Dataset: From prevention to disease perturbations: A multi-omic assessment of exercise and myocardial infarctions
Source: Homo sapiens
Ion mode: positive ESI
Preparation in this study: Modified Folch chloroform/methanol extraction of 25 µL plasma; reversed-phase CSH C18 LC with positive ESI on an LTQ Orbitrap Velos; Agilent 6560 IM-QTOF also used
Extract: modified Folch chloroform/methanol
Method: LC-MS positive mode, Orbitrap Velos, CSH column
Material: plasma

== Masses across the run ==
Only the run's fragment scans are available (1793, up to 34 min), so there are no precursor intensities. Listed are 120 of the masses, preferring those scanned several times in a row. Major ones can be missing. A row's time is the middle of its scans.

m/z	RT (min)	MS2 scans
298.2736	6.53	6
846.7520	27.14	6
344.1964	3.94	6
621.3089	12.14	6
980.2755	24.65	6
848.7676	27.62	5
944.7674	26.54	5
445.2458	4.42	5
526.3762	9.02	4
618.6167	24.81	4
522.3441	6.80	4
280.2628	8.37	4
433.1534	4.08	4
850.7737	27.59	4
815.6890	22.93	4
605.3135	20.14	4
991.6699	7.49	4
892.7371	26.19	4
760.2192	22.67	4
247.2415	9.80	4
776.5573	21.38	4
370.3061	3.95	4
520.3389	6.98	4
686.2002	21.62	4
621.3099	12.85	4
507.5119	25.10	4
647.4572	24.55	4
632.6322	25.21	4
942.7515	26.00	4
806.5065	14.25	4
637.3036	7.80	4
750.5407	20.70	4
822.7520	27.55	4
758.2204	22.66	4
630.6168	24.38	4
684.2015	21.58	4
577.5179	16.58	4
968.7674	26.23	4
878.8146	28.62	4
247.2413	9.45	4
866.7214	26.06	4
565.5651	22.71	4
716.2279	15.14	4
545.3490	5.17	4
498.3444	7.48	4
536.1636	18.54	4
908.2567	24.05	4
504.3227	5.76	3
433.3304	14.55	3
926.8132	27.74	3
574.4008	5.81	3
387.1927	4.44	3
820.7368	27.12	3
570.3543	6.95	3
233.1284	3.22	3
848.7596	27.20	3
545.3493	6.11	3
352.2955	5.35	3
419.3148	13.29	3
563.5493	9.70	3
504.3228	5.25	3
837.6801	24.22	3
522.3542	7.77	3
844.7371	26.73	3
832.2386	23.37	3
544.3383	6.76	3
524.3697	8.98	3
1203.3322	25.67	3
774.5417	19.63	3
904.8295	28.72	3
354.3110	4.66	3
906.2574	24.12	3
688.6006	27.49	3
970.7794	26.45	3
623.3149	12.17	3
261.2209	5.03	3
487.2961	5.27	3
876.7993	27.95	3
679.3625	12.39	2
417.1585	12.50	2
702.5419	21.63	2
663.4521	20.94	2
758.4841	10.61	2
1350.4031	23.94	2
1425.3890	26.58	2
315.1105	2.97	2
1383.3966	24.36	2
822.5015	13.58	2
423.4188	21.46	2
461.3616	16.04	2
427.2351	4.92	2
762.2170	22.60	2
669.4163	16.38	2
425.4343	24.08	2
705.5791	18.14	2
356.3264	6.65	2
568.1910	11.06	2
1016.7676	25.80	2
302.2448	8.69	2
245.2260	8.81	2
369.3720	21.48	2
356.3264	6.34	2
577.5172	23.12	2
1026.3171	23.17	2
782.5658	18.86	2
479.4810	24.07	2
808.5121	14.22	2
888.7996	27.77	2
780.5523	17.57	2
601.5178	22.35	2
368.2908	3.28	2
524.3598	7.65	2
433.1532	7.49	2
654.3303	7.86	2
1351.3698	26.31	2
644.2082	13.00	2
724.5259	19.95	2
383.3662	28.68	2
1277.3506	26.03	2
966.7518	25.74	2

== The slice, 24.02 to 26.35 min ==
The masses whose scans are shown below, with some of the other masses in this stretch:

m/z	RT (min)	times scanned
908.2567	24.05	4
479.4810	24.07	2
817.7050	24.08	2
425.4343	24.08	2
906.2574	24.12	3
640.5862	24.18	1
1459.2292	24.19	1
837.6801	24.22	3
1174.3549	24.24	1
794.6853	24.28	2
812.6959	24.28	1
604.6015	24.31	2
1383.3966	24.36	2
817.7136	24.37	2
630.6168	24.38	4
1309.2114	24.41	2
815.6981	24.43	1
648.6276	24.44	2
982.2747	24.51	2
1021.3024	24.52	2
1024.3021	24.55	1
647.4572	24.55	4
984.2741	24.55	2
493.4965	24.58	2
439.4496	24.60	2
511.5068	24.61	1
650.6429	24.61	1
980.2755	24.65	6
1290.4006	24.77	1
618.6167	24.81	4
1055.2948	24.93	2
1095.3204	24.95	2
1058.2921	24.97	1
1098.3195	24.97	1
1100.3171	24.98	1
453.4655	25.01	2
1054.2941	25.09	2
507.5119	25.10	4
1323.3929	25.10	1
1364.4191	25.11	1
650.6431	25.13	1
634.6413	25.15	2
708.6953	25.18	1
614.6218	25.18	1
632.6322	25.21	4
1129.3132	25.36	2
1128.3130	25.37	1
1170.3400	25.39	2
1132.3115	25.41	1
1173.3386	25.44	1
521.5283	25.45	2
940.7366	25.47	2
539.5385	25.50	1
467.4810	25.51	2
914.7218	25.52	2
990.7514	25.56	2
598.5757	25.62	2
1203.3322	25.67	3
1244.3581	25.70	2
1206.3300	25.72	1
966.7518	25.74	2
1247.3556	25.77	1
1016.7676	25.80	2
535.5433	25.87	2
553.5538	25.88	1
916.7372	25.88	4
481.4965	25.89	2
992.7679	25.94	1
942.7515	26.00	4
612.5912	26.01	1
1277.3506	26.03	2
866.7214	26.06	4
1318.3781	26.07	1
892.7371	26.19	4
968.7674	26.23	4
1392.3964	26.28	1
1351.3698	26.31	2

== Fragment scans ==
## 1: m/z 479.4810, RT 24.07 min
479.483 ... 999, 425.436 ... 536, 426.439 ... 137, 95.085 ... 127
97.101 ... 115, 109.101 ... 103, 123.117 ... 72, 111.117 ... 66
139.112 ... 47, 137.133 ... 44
Best ion formula, uncertain: C32H63O2+.
Fragment ions: m/z 95.085 C7H11+ | m/z 97.101 C7H13+ | m/z 109.101 C8H13+ | m/z 111.117 C8H15+ | m/z 123.117 C9H15+ | m/z 137.133 C10H17+ | m/z 139.112 C9H15O+ | m/z 425.436 C28H57O2+ | m/z 479.483 precursor

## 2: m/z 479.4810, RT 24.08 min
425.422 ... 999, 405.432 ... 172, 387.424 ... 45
Best ion formula, uncertain: C32H63O2+. This ion alone may not settle the call. Much of the strong signal is not assigned to this ion.

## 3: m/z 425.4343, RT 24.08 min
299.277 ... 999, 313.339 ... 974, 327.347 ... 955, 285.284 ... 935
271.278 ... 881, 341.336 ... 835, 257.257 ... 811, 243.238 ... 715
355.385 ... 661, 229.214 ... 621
Best ion formula, uncertain: C28H57O2+. Much of the strong signal is not assigned to this ion.

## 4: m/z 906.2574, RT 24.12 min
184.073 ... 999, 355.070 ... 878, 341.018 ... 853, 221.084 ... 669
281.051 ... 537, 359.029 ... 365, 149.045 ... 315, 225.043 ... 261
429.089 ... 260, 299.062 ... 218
Small ions: 149.045 C5H9O5+.

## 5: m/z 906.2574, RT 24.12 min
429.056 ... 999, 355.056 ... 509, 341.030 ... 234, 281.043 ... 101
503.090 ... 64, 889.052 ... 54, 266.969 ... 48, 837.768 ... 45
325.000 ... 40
Reads as siloxane background ion. A better scan would help confirm this.

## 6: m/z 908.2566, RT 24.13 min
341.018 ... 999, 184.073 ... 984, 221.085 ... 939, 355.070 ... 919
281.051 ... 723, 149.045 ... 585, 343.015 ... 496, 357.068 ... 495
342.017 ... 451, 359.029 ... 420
Small ions: 149.045 C5H9O5+.

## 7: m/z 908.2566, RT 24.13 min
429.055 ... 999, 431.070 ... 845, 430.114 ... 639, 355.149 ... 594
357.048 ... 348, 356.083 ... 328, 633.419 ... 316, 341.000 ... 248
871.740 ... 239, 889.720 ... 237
Reads as siloxane background ion. A better scan would help confirm this.

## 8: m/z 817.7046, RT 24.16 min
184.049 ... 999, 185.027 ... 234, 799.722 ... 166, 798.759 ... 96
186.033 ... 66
A weak lead: SM 42:1;O2, C47H95N2O6P, [M+H]+. The selected precursor is its M+2 isotope peak.

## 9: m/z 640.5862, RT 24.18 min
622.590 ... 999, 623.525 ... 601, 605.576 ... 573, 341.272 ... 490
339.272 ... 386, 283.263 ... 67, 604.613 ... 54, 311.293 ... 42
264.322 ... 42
Composition C39H78NO5+; not identified further. A better scan would help confirm this.

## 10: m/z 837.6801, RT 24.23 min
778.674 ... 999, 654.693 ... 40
Composition C47H95N2NaO6P+; not identified further. A better scan would help confirm this.

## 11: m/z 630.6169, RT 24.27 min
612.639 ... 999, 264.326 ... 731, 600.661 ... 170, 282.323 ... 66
Reads as inorganic or metal-containing ion.

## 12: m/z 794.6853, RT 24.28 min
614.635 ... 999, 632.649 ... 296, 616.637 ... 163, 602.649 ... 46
C48H92NO7+; most likely C48H93NO8 as [M+H-H2O]+. No structure assigned. Class: Sphingolipids. A better scan would help confirm this.

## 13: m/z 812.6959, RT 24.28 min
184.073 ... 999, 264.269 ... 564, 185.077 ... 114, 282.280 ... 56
The fragments point to hexosylceramide: HexCer 18:1;O2/24:0, C48H93NO8, [M+H]+.
Fragment ions: m/z 264.269 C18H34N+

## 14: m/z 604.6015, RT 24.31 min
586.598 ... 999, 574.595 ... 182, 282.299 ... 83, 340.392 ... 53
Best ion formula, uncertain: C40H78NO2+.

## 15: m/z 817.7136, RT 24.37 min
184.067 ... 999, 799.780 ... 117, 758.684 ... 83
Best ion formula, uncertain: C47H98N2O6P+. A better scan would help confirm this. Much of the strong signal is not assigned to this ion.

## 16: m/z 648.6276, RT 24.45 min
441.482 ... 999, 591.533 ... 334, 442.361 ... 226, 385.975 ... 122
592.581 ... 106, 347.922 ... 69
Composition C42H82NO3+; not identified further. A better scan would help confirm this.

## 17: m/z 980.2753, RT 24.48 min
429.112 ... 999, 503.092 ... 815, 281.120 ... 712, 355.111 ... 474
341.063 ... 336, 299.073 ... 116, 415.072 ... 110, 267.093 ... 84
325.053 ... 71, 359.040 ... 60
Reads as siloxane background ion. A better scan would help confirm this.

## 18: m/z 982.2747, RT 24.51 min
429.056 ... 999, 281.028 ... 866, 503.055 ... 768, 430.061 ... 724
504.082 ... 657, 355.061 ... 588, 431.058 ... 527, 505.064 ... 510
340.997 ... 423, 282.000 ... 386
Reads as siloxane background ion. A better scan would help confirm this.

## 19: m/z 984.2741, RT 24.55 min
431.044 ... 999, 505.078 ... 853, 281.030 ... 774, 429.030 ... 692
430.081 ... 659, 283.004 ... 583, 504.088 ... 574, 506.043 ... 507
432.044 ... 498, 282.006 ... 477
Reads as siloxane background ion. A better scan would help confirm this.

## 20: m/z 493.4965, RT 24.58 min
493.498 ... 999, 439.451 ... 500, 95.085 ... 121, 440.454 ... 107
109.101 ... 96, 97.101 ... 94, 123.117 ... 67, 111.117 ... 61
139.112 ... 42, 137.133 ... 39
Best ion formula, uncertain: C33H65O2+. A better scan would help confirm this.
Fragment ions: m/z 95.085 C7H11+ | m/z 97.101 C7H13+ | m/z 109.101 C8H13+ | m/z 111.117 C8H15+ | m/z 123.117 C9H15+ | m/z 137.133 C10H17+ | m/z 139.112 C9H15O+ | m/z 439.451 C29H59O2+ | m/z 493.498 precursor

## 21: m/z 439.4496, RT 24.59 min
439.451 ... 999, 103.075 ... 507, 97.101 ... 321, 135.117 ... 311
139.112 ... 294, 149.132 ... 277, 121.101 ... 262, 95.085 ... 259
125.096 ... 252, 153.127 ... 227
Composition C29H59O2+; not identified further.
Fragment ions: m/z 95.085 C7H11+ | m/z 97.101 C7H13+ | m/z 103.075 C5H11O2+ | m/z 121.101 C9H13+ | m/z 125.096 C8H13O+ | m/z 135.117 C10H15+ | m/z 139.112 C9H15O+ | m/z 149.132 C11H17+ | m/z 153.127 C10H17O+ | m/z 439.451 precursor

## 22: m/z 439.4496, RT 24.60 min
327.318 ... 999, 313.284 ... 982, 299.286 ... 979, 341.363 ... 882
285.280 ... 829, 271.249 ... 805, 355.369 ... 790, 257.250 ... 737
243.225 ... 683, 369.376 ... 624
Composition C29H59O2+; not identified further. A better scan would help confirm this. Much of the strong signal is not assigned to this ion.

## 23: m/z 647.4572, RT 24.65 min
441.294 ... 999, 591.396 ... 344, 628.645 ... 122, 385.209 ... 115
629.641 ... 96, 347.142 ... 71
Composition C42H64O3P+; not identified further. A better scan would help confirm this.

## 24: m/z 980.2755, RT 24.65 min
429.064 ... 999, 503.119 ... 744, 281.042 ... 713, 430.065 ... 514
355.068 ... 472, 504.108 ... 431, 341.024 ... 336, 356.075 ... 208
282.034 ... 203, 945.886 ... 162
Reads as siloxane background ion. A better scan would help confirm this.

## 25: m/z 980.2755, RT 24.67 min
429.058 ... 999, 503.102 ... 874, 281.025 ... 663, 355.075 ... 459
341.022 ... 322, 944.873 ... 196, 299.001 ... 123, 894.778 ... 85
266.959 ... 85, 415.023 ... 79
Reads as siloxane background ion. A better scan would help confirm this.

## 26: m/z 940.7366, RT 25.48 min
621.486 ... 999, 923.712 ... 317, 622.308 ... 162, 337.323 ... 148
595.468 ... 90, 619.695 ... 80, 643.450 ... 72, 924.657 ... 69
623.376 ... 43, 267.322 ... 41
Best ion formula, uncertain: C61H98NO6+.
Fragment ions: m/z 621.486 C41H65O4+ | m/z 923.712 C61H95O6+

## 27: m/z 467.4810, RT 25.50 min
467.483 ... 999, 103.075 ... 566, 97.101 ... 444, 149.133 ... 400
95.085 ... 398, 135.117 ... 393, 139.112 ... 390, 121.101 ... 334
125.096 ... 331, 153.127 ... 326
Best ion formula, uncertain: C31H63O2+. Class: Fatty Acyls.
Fragment ions: m/z 95.085 C7H11+ | m/z 97.101 C7H13+ | m/z 103.075 C5H11O2+ | m/z 121.101 C9H13+ | m/z 125.096 C8H13O+ | m/z 135.117 C10H15+ | m/z 139.112 C9H15O+ | m/z 149.133 C11H17+ | m/z 153.127 C10H17O+ | m/z 467.483 precursor

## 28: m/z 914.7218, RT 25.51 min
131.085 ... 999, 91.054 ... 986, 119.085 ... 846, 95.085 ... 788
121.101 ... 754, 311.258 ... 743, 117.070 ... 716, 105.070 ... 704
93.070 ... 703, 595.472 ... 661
triacylglycerol; TG 56:11; C59H92O6; [M+NH4]+. Only the total of carbons and double bonds is known.
Fragment ions: m/z 91.054 C7H7+ | m/z 93.070 C7H9+ | m/z 95.085 C7H11+ | m/z 105.070 C8H9+ | m/z 117.070 C9H9+ | m/z 119.085 C9H11+ | m/z 121.101 C9H13+ | m/z 131.085 C10H11+ | m/z 311.258 C19H35O3+ | m/z 595.472 C39H63O4+

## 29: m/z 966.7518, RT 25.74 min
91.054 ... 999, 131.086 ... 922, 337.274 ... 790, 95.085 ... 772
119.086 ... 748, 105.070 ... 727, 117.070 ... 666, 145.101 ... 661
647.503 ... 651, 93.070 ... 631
C63H100NO6+; most likely C63H96O6 as [M+NH4]+. No structure assigned. Class: Glycerolipids.
Fragment ions: m/z 91.054 C7H7+ | m/z 93.070 C7H9+ | m/z 95.085 C7H11+ | m/z 105.070 C8H9+ | m/z 117.070 C9H9+ | m/z 119.086 C9H11+ | m/z 131.086 C10H11+ | m/z 145.101 C11H13+ | m/z 337.274 C21H37O3+ | m/z 647.503 C43H67O4+

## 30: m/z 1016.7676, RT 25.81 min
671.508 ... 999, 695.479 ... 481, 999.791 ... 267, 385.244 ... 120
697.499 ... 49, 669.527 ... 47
Composition C67H102NO6+; not identified further. Class: Glycerolipids. A better scan would help confirm this.
Fragment ions: m/z 671.508 C48H65NO+• | m/z 697.499 C50H65O2+

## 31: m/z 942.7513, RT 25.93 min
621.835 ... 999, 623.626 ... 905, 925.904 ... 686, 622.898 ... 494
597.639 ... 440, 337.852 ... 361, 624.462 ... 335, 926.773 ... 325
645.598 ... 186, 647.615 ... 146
Best ion formula, uncertain: C61H100NO6+. Much of the strong signal is not assigned to this ion.

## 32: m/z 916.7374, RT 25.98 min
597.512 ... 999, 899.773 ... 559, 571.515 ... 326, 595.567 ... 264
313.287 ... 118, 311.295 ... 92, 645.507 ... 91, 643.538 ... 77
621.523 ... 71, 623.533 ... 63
Best ion formula, uncertain: C59H98NO6+. Class: Glycerolipids.
Fragment ions: m/z 311.295 C20H39O2+ | m/z 595.567 C38H75O4+ | m/z 597.512 C39H67NO3+• | m/z 621.523 C42H69O3+ | m/z 645.507 C40H69O6+

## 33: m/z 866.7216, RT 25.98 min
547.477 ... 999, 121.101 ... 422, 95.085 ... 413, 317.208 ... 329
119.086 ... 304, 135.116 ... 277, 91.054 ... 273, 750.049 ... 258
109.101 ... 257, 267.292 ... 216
Composition C55H96NO6+; not identified further. Class: Glycerolipids.
Fragment ions: m/z 91.054 C7H7+ | m/z 95.085 C7H11+ | m/z 109.101 C8H13+ | m/z 119.086 C9H11+ | m/z 121.101 C9H13+ | m/z 135.116 C10H15+

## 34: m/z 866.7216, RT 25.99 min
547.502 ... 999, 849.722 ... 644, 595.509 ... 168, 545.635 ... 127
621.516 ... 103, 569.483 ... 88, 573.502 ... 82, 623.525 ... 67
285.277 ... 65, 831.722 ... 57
Best ion formula, uncertain: C55H96NO6+. A better scan would help confirm this.

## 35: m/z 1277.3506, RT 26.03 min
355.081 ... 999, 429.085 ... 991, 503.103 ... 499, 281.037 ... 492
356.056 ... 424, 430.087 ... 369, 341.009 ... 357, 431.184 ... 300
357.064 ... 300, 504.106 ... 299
Reads as siloxane background ion. A better scan would help confirm this.

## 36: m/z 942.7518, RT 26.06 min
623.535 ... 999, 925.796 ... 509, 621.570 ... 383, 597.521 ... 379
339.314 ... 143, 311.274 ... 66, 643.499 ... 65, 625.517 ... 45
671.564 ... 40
Best ion formula, uncertain: C61H100NO6+.

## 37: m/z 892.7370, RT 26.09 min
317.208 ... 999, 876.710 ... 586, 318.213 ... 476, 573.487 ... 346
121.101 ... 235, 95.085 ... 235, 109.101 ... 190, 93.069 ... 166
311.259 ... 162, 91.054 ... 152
Composition C57H98NO6+; not identified further. Class: Glycerolipids.
Fragment ions: m/z 91.054 C7H7+ | m/z 93.069 C7H9+ | m/z 95.085 C7H11+ | m/z 109.101 C8H13+ | m/z 121.101 C9H13+ | m/z 573.487 C37H65O4+ | m/z 876.710 C56H94NO6+

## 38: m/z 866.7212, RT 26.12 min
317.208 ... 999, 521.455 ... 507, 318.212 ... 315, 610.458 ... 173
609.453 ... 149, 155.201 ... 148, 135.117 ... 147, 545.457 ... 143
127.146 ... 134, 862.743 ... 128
Composition C55H96NO6+; not identified further.

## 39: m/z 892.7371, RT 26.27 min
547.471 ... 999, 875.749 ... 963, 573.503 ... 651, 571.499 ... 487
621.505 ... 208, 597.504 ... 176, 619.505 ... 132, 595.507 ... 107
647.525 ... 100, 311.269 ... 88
Best ion formula, uncertain: C57H98NO6+. A better scan would help confirm this.

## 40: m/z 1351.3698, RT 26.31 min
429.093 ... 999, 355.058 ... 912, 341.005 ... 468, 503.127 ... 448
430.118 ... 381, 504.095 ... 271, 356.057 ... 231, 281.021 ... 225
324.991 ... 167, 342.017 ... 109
Reads as siloxane background ion. A better scan would help confirm this.

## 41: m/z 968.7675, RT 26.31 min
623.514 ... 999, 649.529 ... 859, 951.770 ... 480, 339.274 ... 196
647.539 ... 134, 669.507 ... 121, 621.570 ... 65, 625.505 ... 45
Best ion formula, uncertain: C63H102NO6+. Class: Glycerolipids.
Fragment ions: m/z 647.539 C44H71O3+ | m/z 649.529 C39H71NO6+• | m/z 669.507 C42H69O6+ | m/z 951.770 C63H101NO5+•

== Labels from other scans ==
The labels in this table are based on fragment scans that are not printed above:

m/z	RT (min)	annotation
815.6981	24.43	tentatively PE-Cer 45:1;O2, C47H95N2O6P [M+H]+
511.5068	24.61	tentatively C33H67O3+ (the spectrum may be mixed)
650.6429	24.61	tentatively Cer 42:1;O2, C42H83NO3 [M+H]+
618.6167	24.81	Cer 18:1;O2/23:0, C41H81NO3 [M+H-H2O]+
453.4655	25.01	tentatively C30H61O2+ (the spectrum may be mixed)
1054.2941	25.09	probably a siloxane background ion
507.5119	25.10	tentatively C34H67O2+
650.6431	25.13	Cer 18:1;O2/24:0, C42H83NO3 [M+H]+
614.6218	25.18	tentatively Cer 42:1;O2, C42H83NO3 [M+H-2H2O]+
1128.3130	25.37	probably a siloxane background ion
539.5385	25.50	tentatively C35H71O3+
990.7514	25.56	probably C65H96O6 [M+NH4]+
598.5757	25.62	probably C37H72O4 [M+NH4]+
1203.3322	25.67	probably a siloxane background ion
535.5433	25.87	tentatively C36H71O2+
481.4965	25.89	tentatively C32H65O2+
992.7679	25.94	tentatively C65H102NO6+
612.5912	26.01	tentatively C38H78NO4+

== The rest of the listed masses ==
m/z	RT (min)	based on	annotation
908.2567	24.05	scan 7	probably a siloxane background ion
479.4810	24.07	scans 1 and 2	tentatively C32H63O2+
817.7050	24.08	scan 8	perhaps an isotope peak of C47H96N2O6P+
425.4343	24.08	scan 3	tentatively C28H57O2+ (the spectrum may be mixed)
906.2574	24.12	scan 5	probably a siloxane background ion
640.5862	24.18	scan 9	probably C39H78NO5+
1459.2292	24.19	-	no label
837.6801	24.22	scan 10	probably C47H95N2NaO6P+
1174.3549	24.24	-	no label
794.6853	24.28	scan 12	probably C48H93NO8 [M+H-H2O]+
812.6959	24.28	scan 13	HexCer 18:1;O2/24:0, C48H93NO8 [M+H]+
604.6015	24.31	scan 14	tentatively C40H78NO2+
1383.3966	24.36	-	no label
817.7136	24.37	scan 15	tentatively C47H98N2O6P+ (the spectrum may be mixed)
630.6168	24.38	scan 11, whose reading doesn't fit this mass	no label
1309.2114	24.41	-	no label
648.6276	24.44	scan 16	probably C42H82NO3+
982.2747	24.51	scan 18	probably a siloxane background ion
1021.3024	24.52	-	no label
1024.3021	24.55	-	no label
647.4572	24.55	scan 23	probably C42H64O3P+
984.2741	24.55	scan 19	probably a siloxane background ion
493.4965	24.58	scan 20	tentatively C33H65O2+
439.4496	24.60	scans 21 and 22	C29H59O2+
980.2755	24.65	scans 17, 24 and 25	probably a siloxane background ion
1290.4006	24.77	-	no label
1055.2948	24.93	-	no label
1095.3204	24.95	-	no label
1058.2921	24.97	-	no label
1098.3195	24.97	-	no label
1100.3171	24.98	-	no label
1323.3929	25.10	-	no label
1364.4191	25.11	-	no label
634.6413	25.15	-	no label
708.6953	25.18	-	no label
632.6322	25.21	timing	probably [M+H-H2O]+ of the molecule that gives 650.6431 (Cer 18:1;O2/24:0)
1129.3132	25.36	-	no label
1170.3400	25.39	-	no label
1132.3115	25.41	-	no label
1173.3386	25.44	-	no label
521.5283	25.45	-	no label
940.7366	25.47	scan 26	tentatively C61H98NO6+
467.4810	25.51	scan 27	tentatively C31H63O2+
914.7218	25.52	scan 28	TG 56:11, C59H92O6 [M+NH4]+
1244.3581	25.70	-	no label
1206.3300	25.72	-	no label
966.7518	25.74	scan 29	probably C63H96O6 [M+NH4]+
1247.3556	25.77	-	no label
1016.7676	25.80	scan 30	probably C67H102NO6+
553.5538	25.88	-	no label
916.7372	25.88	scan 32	tentatively C59H98NO6+
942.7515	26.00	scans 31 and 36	tentatively C61H100NO6+ (the spectrum may be mixed)
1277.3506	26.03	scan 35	probably a siloxane background ion
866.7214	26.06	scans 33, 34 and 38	C55H96NO6+
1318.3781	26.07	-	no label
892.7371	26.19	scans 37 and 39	C57H98NO6+
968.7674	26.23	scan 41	tentatively C63H102NO6+
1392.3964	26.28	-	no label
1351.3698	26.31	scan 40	probably a siloxane background ion

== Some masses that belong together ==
- At 25.13 min, 2 masses probably come from one molecule, Cer 18:1;O2/24:0 (C42H83NO3): 650.6431 [M+H]+ and 632.6322 [M+H-H2O]+.